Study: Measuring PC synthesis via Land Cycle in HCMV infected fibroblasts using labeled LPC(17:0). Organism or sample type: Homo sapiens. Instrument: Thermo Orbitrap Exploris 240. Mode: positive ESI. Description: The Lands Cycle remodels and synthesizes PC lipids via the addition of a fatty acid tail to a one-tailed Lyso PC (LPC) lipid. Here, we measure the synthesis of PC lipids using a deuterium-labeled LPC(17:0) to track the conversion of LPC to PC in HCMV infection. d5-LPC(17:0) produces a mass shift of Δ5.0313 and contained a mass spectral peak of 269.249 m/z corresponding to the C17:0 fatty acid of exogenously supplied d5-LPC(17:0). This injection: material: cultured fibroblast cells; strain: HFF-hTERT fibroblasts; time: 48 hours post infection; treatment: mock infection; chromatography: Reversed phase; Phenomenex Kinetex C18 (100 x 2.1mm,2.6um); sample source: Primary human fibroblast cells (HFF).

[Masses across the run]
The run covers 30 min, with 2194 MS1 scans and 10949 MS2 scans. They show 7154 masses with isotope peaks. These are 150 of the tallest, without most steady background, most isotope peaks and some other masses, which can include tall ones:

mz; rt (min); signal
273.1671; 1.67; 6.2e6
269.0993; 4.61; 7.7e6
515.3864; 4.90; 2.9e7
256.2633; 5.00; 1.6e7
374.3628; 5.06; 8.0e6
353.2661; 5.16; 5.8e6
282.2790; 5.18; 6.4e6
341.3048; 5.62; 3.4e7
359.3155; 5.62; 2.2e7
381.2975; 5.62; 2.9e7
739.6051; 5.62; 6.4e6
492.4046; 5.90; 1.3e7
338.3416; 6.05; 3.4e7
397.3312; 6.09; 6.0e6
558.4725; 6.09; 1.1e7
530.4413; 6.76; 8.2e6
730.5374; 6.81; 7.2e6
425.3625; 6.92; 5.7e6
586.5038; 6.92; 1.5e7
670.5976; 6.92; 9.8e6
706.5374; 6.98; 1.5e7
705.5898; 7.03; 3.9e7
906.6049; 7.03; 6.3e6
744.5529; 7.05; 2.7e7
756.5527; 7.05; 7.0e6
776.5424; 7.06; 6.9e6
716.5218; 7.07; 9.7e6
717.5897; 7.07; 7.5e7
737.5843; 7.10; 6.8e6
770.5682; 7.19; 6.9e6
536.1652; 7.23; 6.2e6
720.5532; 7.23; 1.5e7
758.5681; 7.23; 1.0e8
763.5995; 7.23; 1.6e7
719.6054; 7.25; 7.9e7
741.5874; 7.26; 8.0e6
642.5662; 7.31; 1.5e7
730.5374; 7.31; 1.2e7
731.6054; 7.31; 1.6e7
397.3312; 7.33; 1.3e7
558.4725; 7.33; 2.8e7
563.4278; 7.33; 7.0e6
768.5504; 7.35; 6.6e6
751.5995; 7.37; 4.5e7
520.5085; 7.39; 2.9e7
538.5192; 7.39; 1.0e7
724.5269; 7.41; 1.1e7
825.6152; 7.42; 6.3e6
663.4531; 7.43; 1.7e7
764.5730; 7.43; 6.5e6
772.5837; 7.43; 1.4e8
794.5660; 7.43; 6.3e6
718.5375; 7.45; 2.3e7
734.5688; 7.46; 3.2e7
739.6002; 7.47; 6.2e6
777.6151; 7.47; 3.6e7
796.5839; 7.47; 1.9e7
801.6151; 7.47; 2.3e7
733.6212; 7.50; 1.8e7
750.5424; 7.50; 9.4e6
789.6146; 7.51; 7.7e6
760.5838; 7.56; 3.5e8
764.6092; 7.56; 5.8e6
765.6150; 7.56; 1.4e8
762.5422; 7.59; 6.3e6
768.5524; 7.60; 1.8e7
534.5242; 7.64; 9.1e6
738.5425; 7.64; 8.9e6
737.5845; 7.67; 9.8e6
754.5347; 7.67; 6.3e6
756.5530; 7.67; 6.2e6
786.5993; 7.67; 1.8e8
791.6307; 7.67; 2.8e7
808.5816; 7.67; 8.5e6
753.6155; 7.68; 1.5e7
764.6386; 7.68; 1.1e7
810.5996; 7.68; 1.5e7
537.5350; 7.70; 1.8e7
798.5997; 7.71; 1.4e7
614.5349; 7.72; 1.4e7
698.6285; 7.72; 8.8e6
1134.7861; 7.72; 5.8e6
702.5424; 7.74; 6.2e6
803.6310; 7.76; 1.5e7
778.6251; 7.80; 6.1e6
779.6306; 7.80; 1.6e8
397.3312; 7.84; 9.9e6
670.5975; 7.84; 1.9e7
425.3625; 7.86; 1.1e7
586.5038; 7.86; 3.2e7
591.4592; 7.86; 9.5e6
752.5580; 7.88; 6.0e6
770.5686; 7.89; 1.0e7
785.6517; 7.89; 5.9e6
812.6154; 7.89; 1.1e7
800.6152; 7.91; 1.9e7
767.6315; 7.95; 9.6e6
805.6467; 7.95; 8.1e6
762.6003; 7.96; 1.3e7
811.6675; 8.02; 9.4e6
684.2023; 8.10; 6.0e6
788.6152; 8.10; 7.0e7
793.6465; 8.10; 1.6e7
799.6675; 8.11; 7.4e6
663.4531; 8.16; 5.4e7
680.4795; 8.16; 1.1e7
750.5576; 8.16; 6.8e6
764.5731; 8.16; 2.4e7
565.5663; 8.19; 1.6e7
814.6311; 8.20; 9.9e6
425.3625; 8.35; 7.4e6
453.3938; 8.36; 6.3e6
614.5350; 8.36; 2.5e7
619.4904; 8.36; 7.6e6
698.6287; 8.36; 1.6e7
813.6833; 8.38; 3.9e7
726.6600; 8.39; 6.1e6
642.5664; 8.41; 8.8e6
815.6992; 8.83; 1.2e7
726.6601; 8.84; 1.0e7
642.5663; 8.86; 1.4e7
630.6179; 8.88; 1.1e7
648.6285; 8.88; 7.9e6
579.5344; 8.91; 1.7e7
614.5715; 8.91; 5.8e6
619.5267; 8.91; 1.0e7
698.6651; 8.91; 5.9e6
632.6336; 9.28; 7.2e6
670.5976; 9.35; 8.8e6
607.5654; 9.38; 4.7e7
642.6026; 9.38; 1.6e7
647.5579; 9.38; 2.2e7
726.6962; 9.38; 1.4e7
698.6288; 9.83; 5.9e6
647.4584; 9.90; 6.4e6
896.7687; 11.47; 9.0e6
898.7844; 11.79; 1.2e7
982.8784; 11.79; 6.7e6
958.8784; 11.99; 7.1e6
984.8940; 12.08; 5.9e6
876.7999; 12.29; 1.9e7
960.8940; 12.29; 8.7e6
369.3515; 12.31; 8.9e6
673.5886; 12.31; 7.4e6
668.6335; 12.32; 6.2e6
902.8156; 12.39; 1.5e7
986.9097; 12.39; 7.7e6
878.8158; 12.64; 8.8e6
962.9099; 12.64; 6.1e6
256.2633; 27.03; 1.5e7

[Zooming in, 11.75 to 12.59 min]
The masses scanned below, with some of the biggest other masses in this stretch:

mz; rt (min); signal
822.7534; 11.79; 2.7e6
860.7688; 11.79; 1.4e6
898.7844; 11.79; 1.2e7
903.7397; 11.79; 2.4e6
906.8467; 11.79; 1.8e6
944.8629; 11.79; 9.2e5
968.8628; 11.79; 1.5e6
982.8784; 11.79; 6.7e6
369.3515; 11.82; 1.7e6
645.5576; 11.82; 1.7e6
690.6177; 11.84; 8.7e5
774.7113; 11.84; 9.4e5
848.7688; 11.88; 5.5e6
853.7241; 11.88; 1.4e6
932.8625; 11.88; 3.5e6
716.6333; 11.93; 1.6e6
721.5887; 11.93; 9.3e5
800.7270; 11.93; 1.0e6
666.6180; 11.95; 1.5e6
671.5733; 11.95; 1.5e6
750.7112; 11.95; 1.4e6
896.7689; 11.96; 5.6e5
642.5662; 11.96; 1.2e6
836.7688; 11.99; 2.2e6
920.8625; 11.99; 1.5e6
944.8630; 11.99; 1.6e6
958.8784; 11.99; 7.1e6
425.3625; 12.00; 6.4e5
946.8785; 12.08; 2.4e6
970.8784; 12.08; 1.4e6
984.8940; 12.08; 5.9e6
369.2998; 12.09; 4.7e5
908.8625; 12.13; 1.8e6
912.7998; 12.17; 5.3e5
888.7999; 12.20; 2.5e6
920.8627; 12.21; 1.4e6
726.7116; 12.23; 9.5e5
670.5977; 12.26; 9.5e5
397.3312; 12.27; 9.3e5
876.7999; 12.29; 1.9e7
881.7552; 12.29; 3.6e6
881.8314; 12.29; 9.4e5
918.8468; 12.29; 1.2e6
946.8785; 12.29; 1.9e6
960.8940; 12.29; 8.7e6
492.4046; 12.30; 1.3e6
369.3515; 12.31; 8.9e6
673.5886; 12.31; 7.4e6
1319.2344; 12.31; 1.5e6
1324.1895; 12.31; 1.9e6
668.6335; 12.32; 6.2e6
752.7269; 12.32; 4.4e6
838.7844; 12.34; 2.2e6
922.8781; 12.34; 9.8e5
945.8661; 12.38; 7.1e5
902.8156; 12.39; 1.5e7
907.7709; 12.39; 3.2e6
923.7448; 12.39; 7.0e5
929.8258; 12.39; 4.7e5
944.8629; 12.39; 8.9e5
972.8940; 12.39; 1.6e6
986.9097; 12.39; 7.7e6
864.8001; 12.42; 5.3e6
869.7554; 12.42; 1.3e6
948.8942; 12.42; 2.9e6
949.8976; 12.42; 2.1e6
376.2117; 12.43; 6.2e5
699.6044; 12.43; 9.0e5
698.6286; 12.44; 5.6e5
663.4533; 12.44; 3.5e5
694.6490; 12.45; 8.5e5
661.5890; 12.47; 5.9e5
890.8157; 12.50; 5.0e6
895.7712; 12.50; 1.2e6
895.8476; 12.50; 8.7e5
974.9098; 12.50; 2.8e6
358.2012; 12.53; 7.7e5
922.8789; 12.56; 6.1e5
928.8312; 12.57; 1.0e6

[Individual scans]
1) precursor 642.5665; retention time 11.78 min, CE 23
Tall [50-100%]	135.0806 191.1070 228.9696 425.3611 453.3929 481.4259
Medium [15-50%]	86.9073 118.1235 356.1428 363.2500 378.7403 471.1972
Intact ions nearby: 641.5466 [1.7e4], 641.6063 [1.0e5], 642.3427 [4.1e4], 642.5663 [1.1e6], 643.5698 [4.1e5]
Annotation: Composition C38H76NO6+; not identified further. Likely class: Glycerolipids.
Peak formulas, by exact mass:
- 135.0806 C9H11O+
- 191.1070 C12H15O2+
- 425.3611 C26H49O4+
- 453.3929 C28H53O4+ (C10H23NO2 lost)
- 481.4259 C30H57O4+ (C8H19NO2 lost)

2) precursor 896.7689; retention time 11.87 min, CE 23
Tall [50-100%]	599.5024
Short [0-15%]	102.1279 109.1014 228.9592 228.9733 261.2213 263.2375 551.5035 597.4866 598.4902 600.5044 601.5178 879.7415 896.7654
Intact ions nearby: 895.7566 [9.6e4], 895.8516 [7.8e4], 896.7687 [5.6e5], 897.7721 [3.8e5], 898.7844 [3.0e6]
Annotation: Level 3: TG 54:6 | C57H98O6 | [M+NH4]+. Only the total of carbons and double bonds is known.
Peak formulas, by exact mass:
- 597.4866 C39H65O4+
- 599.5024 C39H67O4+
- 601.5178 C39H69O4+
- 879.7415 C57H99O6+ (NH3 lost)
- 896.7654 C57H102NO6+ precursor

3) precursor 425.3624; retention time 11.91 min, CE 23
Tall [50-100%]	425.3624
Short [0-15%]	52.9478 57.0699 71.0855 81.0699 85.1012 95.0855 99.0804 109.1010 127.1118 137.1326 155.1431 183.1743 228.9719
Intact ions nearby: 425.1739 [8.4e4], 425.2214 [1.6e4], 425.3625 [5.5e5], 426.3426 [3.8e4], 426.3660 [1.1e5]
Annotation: Composition C26H49O4+; not identified further.
Peak formulas, by exact mass:
- 57.0699 C4H9+
- 71.0855 C5H11+
- 81.0699 C6H9+
- 85.1012 C6H13+
- 95.0855 C7H11+
- 99.0804 C6H11O+
- 109.1010 C8H13+
- 127.1118 C8H15O+
- 137.1326 C10H17+
- 155.1431 C10H19O+
- 183.1743 C12H23O+
- 425.3624 C26H49O4+ precursor

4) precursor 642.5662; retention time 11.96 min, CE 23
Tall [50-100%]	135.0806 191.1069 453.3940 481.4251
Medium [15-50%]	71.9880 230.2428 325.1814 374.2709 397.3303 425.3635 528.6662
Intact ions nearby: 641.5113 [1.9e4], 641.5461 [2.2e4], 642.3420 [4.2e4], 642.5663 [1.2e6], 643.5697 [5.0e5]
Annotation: Composition C38H76NO6+; not identified further. Likely class: Glycerolipids.
Peak formulas, by exact mass:
- 135.0806 C9H11O+
- 191.1069 C12H15O2+
- 397.3303 C24H45O4+
- 425.3635 C26H49O4+
- 453.3940 C28H53O4+ (C10H23NO2 lost)
- 481.4251 C30H57O4+ (C8H19NO2 lost)

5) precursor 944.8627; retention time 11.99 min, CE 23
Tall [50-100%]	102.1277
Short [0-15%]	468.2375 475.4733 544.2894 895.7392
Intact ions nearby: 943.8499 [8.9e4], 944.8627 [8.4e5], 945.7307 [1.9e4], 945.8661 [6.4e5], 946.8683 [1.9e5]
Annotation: Composition C60H114NO6+; not identified further.

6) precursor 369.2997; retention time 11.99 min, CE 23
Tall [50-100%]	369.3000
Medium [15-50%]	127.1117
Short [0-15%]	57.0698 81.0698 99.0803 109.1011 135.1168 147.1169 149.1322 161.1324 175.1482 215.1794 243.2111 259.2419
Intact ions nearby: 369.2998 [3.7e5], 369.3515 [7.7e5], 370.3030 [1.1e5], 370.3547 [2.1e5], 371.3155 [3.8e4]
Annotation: Composition C22H41O4+; not identified further. May be an in-source fragment.
Peak formulas, by exact mass:
- 57.0698 C4H9+
- 81.0698 C6H9+
- 99.0803 C6H11O+
- 109.1011 C8H13+
- 127.1117 C8H15O+
- 135.1168 C10H15+
- 147.1169 C11H15+
- 149.1322 C11H17+
- 161.1324 C12H17+
- 175.1482 C13H19+
- 259.2419 C19H31+
- 369.3000 C22H41O4+ precursor

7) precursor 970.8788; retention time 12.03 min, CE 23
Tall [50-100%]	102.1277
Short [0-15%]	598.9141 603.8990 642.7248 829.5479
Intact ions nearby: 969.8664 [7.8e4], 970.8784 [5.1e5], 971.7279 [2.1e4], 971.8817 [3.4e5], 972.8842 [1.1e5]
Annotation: Composition C62H116NO6+; not identified further.

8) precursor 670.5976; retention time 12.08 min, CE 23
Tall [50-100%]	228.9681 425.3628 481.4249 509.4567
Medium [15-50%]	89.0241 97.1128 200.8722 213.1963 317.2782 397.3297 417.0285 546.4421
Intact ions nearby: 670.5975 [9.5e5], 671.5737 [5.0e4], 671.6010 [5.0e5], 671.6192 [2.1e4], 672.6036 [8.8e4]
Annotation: C40H80NO6+; most likely C40H76O6 as [M+NH4]+. No structure assigned. Likely class: Glycerolipids.
Peak formulas, by exact mass:
- 89.0241 C3H5O3+
- 425.3628 C26H49O4+
- 481.4249 C30H57O4+ (C10H23NO2 lost)
- 509.4567 C32H61O4+ (C8H19NO2 lost)

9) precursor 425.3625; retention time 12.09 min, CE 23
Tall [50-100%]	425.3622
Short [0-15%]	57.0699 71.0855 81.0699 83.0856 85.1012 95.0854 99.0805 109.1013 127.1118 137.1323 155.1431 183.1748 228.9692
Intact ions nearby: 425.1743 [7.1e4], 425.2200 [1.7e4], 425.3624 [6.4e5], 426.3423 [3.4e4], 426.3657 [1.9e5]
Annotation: Composition C26H49O4+; not identified further. May be an in-source fragment.
Peak formulas, by exact mass:
- 57.0699 C4H9+
- 71.0855 C5H11+
- 81.0699 C6H9+
- 83.0856 C6H11+
- 85.1012 C6H13+
- 95.0854 C7H11+
- 99.0805 C6H11O+
- 109.1013 C8H13+
- 127.1118 C8H15O+
- 137.1323 C10H17+
- 155.1431 C10H19O+
- 183.1748 C12H23O+
- 425.3622 C26H49O4+ precursor

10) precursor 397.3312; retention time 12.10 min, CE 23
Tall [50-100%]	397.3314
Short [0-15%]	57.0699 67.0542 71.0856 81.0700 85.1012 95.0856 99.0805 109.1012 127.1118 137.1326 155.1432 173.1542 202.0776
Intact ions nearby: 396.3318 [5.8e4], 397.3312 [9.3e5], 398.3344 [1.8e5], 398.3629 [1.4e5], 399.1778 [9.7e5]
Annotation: Composition C24H45O4+; not identified further. May be an in-source fragment.
Peak formulas, by exact mass:
- 57.0699 C4H9+
- 67.0542 C5H7+
- 71.0856 C5H11+
- 81.0700 C6H9+
- 85.1012 C6H13+
- 95.0856 C7H11+
- 99.0805 C6H11O+
- 109.1012 C8H13+
- 127.1118 C8H15O+
- 137.1326 C10H17+
- 155.1432 C10H19O+
- 173.1542 C10H21O2+
- 397.3314 C24H45O4+ precursor

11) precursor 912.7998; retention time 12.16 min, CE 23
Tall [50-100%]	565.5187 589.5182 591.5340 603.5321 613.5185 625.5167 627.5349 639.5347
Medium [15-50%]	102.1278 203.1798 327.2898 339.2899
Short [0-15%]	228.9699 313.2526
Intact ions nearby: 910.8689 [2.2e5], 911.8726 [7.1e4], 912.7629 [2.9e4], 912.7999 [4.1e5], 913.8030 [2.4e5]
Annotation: Composition C58H106NO6+; not identified further.
Peak formulas, by exact mass:
- 203.1798 C15H23+
- 313.2526 C22H33O+
- 327.2898 C20H39O3+
- 339.2899 C21H39O3+
- 565.5187 C36H69O4+
- 589.5182 C38H69O4+
- 591.5340 C38H71O4+
- 613.5185 C40H69O4+
- 627.5349 C41H71O4+
- 639.5347 C42H71O4+

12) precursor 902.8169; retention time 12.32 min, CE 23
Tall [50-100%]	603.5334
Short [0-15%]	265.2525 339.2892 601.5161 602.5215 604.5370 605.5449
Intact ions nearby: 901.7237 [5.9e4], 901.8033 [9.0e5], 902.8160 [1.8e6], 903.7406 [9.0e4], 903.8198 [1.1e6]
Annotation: triacylglycerol; TG 54:3; C57H104O6; [M+NH4]+.
Peak formulas, by exact mass:
- 603.5334 C39H71O4+

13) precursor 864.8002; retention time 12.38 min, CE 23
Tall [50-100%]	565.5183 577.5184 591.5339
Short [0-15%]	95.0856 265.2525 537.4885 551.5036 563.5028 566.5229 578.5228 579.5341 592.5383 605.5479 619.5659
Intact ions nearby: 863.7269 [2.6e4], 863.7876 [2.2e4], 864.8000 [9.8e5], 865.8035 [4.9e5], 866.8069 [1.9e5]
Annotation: [M+NH4]+ of TG 51:1, C54H102O6 (rule-based lipid annotation).
Peak formulas, by exact mass:
- 551.5036 C35H67O4+
- 563.5028 C36H67O4+
- 565.5183 C36H69O4+
- 577.5184 C37H69O4+
- 579.5341 C37H71O4+
- 591.5339 C38H71O4+

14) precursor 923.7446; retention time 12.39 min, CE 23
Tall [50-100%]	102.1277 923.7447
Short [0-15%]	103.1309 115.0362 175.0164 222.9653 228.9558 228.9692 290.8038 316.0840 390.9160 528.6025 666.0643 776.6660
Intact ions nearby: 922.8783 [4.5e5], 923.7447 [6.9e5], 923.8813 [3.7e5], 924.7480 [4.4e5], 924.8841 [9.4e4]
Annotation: Elutes with scan 12, and the two masses fit one molecule, C57H104O6, as [M+NH4]+ there and [M+K]+ here. That would make the ion C57H104KO6+.

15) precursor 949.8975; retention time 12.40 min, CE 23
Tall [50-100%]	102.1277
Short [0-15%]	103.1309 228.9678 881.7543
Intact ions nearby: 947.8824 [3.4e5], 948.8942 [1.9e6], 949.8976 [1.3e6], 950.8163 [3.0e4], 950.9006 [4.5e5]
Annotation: Tentative composition C60H118NO6+. What was isolated is the M+1 isotope of that ion.

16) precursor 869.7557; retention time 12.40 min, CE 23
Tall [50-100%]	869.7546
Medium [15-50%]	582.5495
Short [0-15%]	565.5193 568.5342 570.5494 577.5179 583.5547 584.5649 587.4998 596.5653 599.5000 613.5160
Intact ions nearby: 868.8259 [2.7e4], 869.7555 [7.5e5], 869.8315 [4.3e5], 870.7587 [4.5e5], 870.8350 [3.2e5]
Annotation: Elutes with scan 13, and together they fit one molecule, C54H102O6, as [M+NH4]+ there and [M+Na]+ here. The ion is then C54H102NaO6+.

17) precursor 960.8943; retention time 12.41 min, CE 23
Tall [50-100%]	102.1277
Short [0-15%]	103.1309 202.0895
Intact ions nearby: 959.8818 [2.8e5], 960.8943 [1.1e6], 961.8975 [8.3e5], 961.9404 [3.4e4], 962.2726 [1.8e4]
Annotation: Tentative composition C61H118NO6+. Likely class: Glycerolipids.

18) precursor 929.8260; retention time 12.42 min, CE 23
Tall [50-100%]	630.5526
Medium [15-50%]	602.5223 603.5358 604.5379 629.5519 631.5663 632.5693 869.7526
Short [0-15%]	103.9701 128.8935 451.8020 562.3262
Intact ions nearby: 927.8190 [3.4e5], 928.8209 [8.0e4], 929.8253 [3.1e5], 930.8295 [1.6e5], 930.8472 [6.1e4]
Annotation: Tentative composition C58H109N2O6+. Another ion of the same compound would help confirm this.
Peak formulas, by exact mass:
- 603.5358 C39H71O4+
- 629.5519 C41H73O4+
- 631.5663 C41H75O4+

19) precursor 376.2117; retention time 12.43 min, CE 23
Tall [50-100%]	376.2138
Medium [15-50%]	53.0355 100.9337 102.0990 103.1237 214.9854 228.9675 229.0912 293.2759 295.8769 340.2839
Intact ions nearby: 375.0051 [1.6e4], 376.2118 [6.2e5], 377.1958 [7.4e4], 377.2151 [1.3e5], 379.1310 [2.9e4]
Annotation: Tentative composition C21H30NO5+. A better scan would help confirm this. Much of the strong signal is not assigned to this ion.

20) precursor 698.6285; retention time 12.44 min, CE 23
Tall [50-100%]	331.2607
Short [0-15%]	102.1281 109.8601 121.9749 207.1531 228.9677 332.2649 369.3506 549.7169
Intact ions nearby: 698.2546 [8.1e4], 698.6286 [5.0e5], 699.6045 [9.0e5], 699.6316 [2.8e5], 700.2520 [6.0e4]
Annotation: Composition C42H84NO6+; not identified further. A better scan would help confirm this.

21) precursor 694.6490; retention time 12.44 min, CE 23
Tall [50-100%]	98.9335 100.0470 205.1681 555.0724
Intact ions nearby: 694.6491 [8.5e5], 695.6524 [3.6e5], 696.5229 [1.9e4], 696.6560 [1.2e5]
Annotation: Tentative composition C47H84NO2+. Another ion of the same compound would help confirm this. Much of the strong signal is not assigned to this ion.

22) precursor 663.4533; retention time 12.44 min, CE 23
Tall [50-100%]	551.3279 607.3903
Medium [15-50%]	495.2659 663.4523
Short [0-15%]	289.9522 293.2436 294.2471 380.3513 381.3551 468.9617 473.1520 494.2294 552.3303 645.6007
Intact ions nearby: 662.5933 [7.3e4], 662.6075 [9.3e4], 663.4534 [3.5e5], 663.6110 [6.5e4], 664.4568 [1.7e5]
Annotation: Likely Tris(2,4-di-tert-butylphenyl)phosphate, CC(C)(C)c1ccc(OP(=O)(Oc2ccc(C(C)(C)C)cc2C(C)(C)C)Oc2ccc(C(C)(C)C)cc2C(C)(C)C)c(C(C)(C)C)c1 (C42H63O4P, [M+H]+). Likely class: Organic phosphoric acids and derivatives.
Chance of each structure for C42H63O4P [M+H]+:
- Tris(2,4-di-tert-butylphenyl)phosphate, CC(C)(C)c1ccc(OP(=O)(Oc2ccc(C(C)(C)C)cc2C(C)(C)C)Oc2ccc(C(C)(C)C)cc2C(C)(C)C)c(C(C)(C)C)c1 0.78
- none of these 0.22
Peak formulas, by exact mass:
- 495.2659 C30H40O4P+ (C12H24 lost)
- 551.3279 C34H48O4P+ (C8H16 lost)
- 607.3903 C38H56O4P+ (C4H8 lost)
- 663.4523 C42H64O4P+ precursor

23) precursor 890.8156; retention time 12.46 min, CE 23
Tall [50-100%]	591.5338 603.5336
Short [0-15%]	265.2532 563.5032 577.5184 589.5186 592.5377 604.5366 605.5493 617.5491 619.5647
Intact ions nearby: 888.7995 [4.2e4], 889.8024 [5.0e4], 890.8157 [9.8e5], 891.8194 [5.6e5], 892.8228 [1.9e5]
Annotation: Lipid: TG 53:2 (C56H104O6, [M+NH4]+). Only the total of carbons and double bonds is known.
Peak formulas, by exact mass:
- 577.5184 C37H69O4+
- 589.5186 C38H69O4+
- 591.5338 C38H71O4+
- 603.5336 C39H71O4+
- 605.5493 C39H73O4+
- 617.5491 C40H73O4+

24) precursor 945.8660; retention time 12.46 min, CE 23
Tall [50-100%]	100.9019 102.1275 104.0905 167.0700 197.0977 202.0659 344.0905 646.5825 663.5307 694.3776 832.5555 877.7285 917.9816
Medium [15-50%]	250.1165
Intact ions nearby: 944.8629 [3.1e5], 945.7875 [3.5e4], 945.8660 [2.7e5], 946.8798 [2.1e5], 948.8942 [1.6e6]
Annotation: Tentative composition C60H114NO6+. What was isolated is the M+1 isotope of that ion.

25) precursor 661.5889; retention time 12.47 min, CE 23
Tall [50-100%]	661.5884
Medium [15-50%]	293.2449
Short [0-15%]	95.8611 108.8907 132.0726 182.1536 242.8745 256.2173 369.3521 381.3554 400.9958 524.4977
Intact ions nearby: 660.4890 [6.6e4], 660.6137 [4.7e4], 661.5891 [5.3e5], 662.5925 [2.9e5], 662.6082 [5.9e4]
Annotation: Likely CCCCCCCCCCCCCCCCC(=O)OC1CCC2(C)C(=CCC3C2CCC2(C)C(C(C)CCCC(C)C)CCC32)C1 or a close isomer (C44H78O2, [M+Na]+). A better scan would help confirm this.
Chance of each structure for C44H78O2 [M+Na]+:
- CCCCCCCCCCCCCCCCC(=O)OC1CCC2(C)C(=CCC3C2CCC2(C)C(C(C)CCCC(C)C)CCC32)C1 0.19
- CCCCCCCCCCCCCCC(C=O)COC1CCC2(C)C(=CCC3C2CCC2(C)C(C(C)CCCC(C)C)CCC32)C1 0.03
- none of these 0.78
Peak formulas, by exact mass:
- 293.2449 C17H34NaO2+
- 369.3521 C27H45+
- 661.5884 C44H78NaO2+ precursor

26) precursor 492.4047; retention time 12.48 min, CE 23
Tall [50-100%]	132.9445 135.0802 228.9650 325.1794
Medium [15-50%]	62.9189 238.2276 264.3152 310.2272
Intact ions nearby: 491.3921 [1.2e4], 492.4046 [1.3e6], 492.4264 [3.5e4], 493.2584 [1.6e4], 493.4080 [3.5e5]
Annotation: Tentative composition C30H54NO4+. A better scan would help confirm this. Much of the strong signal is not assigned to this ion.

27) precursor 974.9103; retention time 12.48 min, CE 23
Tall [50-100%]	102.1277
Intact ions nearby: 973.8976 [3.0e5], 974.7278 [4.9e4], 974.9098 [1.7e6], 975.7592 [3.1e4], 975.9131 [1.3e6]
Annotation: Tentative composition C62H120NO6+. A better scan would help confirm this.

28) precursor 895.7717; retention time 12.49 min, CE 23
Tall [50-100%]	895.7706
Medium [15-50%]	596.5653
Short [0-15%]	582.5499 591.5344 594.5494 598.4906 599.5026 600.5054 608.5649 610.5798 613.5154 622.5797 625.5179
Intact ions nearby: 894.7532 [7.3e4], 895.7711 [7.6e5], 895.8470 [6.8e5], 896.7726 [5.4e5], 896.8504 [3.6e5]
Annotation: Comes out with scan 23, and the two masses fit one molecule, C56H104O6, as [M+NH4]+ there and [M+Na]+ here. That would make the ion C56H104NaO6+.

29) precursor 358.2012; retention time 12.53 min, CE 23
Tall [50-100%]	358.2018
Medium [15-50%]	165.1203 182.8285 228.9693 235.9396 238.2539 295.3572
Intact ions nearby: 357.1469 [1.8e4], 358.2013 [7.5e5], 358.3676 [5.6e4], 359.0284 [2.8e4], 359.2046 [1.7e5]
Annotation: Tentative composition C21H28NO4+. A better scan would help confirm this.

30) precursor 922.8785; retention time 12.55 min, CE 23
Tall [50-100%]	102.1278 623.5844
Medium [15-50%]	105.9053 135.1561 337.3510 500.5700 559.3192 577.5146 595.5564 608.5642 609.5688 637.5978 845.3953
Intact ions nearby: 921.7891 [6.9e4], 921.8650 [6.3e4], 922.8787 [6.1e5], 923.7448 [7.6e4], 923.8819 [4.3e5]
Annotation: Tentative composition C58H116NO6+.

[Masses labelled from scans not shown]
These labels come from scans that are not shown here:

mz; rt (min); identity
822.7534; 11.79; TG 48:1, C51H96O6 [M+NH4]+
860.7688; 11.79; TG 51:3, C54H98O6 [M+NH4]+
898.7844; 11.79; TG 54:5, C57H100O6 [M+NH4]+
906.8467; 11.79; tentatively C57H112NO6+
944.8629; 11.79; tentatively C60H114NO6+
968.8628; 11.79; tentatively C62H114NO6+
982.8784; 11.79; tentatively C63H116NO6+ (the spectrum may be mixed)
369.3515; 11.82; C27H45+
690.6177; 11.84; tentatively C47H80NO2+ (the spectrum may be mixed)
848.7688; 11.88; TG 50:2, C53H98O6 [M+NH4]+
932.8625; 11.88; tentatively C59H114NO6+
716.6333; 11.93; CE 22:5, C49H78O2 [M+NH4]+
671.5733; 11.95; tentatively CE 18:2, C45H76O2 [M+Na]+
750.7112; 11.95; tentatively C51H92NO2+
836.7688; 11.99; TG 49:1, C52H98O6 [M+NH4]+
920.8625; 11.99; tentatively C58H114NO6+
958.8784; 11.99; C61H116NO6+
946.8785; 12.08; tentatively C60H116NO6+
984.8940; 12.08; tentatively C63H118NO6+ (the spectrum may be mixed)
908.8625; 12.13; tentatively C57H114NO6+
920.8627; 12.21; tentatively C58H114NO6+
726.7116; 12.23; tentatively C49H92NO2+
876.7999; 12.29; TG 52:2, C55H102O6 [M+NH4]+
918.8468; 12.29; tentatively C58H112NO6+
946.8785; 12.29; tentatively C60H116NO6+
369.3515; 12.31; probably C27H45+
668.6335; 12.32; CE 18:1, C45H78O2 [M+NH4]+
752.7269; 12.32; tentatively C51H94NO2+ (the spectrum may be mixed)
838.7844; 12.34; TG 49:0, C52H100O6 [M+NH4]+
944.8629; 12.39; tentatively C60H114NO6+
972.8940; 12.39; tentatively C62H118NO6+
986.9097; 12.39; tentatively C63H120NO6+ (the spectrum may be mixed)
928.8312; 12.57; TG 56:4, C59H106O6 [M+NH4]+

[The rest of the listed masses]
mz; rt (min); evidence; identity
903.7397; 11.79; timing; probably [M+Na]+ of the molecule that gives 898.7844 (TG 54:5)
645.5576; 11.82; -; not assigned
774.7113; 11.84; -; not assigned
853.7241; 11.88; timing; probably [M+Na]+ of the molecule that gives 848.7688 (TG 50:2)
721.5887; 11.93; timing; probably [M+Na]+ of the molecule that gives 716.6333 (CE 22:5)
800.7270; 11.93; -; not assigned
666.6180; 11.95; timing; probably [M+NH4]+ of the molecule that gives 671.5733 (tentatively CE 18:2)
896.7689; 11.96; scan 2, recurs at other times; TG 54:6, C57H98O6 [M+NH4]+ (perhaps background, or a peak's tail)
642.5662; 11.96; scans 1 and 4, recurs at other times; C38H76NO6+ (perhaps background, or a peak's tail)
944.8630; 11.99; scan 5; C60H114NO6+
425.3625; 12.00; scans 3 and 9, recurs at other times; C26H49O4+ (perhaps background, or a peak's tail)
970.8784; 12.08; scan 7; C62H116NO6+
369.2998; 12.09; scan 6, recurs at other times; C22H41O4+ (perhaps background, or a peak's tail)
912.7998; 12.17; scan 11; C58H106NO6+
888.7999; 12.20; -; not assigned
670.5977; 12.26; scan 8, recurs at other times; probably C40H76O6 [M+NH4]+ (perhaps background, or a peak's tail)
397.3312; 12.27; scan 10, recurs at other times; C24H45O4+ (perhaps background, or a peak's tail)
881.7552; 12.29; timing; probably [M+Na]+ of the molecule that gives 876.7999 (TG 52:2)
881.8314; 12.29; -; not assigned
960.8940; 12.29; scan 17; tentatively C61H118NO6+
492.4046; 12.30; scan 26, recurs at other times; tentatively C30H54NO4+ (the spectrum may be mixed) (perhaps background, or a peak's tail)
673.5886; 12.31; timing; probably [M+Na]+ of the molecule that gives 668.6335 (CE 18:1)
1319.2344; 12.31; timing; probably [2M+NH4]+ of the molecule that gives 668.6335 (CE 18:1)
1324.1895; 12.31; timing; probably [2M+Na]+ of the molecule that gives 668.6335 (CE 18:1)
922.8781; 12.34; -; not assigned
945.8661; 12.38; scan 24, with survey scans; probably an isotope peak of 944.8629
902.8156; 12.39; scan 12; TG 54:3, C57H104O6 [M+NH4]+
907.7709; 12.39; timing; probably [M+Na]+ of the molecule that gives 902.8156 (TG 54:3)
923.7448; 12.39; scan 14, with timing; probably [M+K]+ of the molecule that gives 902.8156 (TG 54:3)
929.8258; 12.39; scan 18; tentatively C58H109N2O6+
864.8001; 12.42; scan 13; TG 51:1, C54H102O6 [M+NH4]+
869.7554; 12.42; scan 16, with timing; probably [M+Na]+ of the molecule that gives 864.8001 (TG 51:1)
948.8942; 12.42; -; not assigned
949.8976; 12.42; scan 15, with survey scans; probably an isotope peak of 948.8942
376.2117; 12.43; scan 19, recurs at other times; tentatively C21H30NO5+ (the spectrum may be mixed) (perhaps background, or a peak's tail)
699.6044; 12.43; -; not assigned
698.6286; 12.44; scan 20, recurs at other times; probably C42H84NO6+ (perhaps background, or a peak's tail)
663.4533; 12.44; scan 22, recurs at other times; likely Tris(2,4-di-tert-butylphenyl)phosphate, C42H63O4P [M+H]+, usually a lab contaminant (perhaps background, or a peak's tail)
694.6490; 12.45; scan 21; tentatively C47H84NO2+ (the spectrum may be mixed)
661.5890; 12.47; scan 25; likely CCCCCCCCCCCCCCCCC(=O)OC1CCC2(C)C(=CCC3C2CCC2(C)C(C(C)CCCC(C)C)CCC32)C1 or an isomer, C44H78O2 [M+Na]+, often an added standard
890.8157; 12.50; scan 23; TG 53:2, C56H104O6 [M+NH4]+
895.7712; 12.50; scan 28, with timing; probably [M+Na]+ of the molecule that gives 890.8157 (TG 53:2)
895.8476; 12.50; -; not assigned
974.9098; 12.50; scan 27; tentatively C62H120NO6+
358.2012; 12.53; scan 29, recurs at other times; tentatively C21H28NO4+ (perhaps background, or a peak's tail)
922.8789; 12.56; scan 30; tentatively C58H116NO6+

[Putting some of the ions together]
- At 11.79 min, 2 masses probably come from one molecule, TG 54:5 (C57H100O6): 898.7844 [M+NH4]+ and 903.7397 [M+Na]+.
- At 11.88 min, 2 masses probably come from one molecule, TG 50:2 (C53H98O6): 848.7688 [M+NH4]+ and 853.7241 [M+Na]+.
- At 11.93 min, 2 masses probably come from one molecule, CE 22:5 (C49H78O2): 716.6333 [M+NH4]+ and 721.5887 [M+Na]+.
- At 11.95 min, 2 masses probably come from one molecule, tentatively CE 18:2 (C45H76O2): 671.5733 [M+Na]+ and 666.6180 [M+NH4]+.
- At 12.29 min, 2 masses probably come from one molecule, TG 52:2 (C55H102O6): 876.7999 [M+NH4]+ and 881.7552 [M+Na]+.
- At 12.32 min, 4 masses probably come from one molecule, CE 18:1 (C45H78O2): 668.6335 [M+NH4]+, 673.5886 [M+Na]+, 1324.1895 [2M+Na]+ and 1319.2344 [2M+NH4]+.
- At 12.39 min, 3 masses probably come from one molecule, TG 54:3 (C57H104O6): 902.8156 [M+NH4]+, 907.7709 [M+Na]+ and 923.7448 [M+K]+.
- At 12.42 min, 2 masses probably come from one molecule, TG 51:1 (C54H102O6): 864.8001 [M+NH4]+ and 869.7554 [M+Na]+.
- At 12.50 min, 2 masses probably come from one molecule, TG 53:2 (C56H104O6): 890.8157 [M+NH4]+ and 895.7712 [M+Na]+.